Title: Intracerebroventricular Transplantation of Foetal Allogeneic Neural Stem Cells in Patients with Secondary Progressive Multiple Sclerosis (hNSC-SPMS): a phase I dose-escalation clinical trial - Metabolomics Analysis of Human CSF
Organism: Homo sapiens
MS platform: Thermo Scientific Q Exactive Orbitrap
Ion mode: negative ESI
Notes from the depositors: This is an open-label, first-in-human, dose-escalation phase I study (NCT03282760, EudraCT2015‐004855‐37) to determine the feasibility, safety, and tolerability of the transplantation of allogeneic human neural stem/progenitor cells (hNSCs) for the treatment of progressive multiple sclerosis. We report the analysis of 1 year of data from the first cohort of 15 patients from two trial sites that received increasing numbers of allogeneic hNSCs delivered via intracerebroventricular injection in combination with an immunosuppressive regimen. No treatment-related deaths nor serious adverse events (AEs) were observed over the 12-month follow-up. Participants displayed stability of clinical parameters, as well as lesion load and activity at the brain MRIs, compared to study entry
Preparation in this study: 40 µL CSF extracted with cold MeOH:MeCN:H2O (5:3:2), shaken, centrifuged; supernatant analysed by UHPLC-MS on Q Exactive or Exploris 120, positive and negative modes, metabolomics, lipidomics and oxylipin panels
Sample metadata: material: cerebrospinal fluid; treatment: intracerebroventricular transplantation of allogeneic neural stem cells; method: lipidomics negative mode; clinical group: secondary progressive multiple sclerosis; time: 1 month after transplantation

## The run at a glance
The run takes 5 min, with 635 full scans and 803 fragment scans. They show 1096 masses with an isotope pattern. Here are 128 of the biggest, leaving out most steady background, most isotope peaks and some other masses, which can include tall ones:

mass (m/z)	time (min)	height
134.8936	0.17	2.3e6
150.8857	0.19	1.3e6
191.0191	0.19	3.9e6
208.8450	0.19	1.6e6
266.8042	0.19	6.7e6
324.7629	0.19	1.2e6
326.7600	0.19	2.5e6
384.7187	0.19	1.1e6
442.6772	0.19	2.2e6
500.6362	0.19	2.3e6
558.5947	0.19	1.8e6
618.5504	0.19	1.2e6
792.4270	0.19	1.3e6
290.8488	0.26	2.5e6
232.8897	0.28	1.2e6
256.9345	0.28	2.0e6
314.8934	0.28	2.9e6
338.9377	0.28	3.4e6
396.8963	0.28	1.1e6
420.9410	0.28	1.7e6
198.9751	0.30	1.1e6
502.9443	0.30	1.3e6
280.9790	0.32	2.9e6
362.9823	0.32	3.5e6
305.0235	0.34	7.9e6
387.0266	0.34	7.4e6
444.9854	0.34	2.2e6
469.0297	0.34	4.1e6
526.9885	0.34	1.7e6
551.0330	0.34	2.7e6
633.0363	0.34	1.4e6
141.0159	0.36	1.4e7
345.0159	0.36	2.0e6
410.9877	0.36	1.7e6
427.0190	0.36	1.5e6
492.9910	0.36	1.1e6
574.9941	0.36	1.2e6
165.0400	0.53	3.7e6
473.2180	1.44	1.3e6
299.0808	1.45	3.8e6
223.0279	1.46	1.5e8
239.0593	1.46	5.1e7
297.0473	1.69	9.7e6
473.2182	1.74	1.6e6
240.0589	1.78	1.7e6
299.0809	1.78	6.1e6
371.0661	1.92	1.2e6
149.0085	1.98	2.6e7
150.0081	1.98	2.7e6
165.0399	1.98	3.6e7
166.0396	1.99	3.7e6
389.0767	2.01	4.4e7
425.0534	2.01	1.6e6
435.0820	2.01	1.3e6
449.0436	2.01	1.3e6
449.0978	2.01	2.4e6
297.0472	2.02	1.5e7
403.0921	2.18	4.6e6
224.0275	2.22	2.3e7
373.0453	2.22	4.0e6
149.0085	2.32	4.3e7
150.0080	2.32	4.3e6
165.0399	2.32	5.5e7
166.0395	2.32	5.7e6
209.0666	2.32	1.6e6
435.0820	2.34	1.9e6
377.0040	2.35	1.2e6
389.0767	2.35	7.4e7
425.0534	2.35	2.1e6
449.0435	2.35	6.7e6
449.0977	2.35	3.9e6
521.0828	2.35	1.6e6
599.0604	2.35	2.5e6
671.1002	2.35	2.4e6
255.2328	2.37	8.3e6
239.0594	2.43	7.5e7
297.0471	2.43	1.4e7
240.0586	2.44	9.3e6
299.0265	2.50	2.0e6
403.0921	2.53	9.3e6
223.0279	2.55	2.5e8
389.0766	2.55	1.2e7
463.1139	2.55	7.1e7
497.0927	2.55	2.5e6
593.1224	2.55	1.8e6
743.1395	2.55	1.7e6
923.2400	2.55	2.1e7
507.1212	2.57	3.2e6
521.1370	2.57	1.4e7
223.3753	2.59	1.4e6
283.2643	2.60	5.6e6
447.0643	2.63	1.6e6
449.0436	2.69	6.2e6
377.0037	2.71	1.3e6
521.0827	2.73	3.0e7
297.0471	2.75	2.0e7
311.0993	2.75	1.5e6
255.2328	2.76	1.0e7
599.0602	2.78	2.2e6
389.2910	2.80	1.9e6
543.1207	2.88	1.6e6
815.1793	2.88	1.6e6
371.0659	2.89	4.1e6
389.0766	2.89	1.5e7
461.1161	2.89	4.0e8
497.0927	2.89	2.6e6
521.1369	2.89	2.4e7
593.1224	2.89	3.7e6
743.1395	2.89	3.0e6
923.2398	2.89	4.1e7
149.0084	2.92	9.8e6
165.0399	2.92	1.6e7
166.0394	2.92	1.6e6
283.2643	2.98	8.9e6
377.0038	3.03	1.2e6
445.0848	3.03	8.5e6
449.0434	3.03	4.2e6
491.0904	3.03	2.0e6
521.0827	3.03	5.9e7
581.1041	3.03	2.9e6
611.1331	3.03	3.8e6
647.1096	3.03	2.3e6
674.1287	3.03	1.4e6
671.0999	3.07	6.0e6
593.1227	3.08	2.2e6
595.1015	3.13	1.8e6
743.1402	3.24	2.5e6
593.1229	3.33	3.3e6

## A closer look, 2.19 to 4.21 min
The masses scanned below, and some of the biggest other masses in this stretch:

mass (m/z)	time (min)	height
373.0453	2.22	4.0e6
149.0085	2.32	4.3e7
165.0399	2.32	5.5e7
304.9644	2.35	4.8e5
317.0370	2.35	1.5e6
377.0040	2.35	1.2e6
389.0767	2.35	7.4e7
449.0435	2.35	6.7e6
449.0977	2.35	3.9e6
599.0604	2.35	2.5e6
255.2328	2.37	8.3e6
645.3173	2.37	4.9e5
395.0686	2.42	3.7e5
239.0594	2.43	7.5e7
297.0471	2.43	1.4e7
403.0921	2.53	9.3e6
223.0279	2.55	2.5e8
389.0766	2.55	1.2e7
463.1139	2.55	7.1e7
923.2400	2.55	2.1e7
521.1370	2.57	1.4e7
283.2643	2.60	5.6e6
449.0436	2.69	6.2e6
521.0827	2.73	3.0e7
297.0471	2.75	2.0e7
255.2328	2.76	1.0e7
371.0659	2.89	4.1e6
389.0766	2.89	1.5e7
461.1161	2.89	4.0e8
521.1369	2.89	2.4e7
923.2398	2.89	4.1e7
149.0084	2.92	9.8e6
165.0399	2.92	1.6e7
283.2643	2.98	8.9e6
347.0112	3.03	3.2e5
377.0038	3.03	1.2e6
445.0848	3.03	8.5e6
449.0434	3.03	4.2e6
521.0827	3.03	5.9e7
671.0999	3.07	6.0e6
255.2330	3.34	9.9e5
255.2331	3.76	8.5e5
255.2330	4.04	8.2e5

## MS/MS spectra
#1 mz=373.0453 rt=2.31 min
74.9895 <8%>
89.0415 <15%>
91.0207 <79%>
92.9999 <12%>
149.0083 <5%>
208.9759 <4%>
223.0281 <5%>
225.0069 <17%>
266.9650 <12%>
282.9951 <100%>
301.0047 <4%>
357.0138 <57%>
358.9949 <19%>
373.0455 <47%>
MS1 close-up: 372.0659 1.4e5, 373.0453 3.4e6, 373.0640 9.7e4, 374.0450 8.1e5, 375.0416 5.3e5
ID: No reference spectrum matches. Candidate ion formulas, none certain: C12H13N4O8S-, score 0.13.

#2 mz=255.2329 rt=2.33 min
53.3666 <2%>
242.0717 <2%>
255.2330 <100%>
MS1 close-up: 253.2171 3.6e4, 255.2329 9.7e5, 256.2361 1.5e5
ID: Tentative composition C16H31O2-. This scan alone may not settle the call.

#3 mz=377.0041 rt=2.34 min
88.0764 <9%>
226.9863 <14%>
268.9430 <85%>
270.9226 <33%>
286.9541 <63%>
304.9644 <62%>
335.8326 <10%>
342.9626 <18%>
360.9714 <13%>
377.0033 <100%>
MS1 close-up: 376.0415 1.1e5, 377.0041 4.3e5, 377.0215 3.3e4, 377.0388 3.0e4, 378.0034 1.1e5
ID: Likely inorganic or metal-containing ion.

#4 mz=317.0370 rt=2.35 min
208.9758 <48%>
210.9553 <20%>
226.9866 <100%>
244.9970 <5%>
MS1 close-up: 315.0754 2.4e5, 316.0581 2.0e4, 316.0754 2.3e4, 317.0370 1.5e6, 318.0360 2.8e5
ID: Likely inorganic or metal-containing ion.

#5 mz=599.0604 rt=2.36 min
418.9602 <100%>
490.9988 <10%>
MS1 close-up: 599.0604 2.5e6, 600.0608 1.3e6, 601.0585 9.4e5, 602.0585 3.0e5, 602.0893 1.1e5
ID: Likely inorganic or metal-containing ion.

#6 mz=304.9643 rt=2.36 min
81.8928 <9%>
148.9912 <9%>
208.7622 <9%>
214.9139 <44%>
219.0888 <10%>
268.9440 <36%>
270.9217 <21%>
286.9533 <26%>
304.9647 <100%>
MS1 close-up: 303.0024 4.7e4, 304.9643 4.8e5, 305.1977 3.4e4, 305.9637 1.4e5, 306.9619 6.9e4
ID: Likely inorganic or metal-containing ion.

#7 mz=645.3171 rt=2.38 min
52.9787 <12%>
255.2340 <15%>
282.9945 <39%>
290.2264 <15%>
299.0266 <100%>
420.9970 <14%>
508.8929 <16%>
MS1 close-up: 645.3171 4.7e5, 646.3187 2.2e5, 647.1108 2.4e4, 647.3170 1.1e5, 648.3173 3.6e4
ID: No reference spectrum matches. Candidate ion formulas, none certain: C31H49O14-, score 0.15.

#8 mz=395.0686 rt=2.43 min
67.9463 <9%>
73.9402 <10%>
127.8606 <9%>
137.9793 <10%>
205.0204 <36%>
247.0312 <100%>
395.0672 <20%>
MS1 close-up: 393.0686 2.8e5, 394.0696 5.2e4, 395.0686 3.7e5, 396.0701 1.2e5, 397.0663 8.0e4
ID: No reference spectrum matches. No formula scored well.

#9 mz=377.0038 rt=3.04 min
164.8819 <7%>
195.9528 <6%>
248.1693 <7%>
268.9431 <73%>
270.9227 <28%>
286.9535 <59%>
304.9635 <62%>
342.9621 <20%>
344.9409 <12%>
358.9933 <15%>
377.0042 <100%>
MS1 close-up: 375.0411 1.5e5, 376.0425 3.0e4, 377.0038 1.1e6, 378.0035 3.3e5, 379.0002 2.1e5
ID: Likely inorganic or metal-containing ion.

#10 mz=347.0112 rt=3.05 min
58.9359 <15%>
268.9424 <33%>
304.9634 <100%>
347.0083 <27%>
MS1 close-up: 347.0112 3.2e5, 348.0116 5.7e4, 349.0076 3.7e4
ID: Likely inorganic or metal-containing ion. This scan alone may not settle the call.

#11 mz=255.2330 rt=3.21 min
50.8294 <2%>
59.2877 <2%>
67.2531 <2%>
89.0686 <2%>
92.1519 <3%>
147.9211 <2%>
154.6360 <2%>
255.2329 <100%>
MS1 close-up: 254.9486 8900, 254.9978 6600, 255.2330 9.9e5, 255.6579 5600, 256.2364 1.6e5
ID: The ion is C16H31O2-. This scan alone may not settle the call.

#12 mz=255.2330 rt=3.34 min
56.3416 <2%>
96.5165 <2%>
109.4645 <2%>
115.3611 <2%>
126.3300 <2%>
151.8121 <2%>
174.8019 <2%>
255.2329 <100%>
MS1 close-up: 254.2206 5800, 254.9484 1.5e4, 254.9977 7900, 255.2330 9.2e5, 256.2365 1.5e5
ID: Tentative composition C16H31O2-. This scan alone may not settle the call.

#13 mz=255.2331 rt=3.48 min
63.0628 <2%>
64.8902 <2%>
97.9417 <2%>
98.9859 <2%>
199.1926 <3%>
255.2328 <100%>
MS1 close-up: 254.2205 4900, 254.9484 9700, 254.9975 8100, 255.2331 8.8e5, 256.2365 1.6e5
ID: The ion is C16H31O2-.

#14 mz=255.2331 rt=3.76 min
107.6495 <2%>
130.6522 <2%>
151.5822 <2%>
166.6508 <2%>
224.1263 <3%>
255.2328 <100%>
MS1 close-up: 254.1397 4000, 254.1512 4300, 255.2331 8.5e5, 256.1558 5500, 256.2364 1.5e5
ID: Tentative composition C16H31O2-. This scan alone may not settle the call.

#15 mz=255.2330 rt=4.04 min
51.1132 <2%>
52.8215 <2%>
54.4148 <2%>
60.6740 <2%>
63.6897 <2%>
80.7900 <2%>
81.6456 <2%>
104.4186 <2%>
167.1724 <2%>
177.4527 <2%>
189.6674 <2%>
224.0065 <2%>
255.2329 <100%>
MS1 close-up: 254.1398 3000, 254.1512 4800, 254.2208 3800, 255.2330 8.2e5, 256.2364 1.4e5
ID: Tentative composition C16H31O2-. This scan alone may not settle the call.

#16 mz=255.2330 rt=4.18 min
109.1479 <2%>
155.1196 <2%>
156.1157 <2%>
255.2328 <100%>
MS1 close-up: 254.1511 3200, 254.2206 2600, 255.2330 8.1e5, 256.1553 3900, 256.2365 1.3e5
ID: The ion is C16H31O2-.

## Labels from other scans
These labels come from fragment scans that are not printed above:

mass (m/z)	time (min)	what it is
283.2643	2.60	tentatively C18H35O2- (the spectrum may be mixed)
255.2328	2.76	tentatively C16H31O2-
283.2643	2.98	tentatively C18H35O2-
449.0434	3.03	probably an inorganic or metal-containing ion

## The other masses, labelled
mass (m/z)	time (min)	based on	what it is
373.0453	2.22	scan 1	unlabelled
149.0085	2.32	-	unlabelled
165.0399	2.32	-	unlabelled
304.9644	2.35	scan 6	probably an inorganic or metal-containing ion
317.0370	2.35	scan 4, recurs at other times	probably an inorganic or metal-containing ion (perhaps background, or a peak's tail)
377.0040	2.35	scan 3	probably an inorganic or metal-containing ion
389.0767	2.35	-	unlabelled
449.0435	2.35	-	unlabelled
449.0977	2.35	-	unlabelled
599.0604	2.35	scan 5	probably an inorganic or metal-containing ion
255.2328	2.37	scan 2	tentatively C16H31O2-
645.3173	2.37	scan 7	unlabelled
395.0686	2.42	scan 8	unlabelled
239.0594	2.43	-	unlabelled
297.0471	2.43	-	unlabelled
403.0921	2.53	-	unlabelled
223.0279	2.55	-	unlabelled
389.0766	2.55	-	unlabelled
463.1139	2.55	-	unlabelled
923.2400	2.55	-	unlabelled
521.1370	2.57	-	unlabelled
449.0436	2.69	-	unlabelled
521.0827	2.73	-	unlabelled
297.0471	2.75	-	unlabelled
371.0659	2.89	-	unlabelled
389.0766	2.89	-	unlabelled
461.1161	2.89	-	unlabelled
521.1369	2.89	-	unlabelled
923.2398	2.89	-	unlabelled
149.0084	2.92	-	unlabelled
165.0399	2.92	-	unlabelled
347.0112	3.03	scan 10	probably an inorganic or metal-containing ion
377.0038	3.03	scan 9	probably an inorganic or metal-containing ion
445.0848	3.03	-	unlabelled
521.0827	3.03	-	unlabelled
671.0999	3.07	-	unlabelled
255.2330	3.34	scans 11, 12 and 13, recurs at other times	probably C16H31O2- (perhaps background, or a peak's tail)
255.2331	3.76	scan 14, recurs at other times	tentatively C16H31O2- (perhaps background, or a peak's tail)
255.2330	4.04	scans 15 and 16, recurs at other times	tentatively C16H31O2- (perhaps background, or a peak's tail)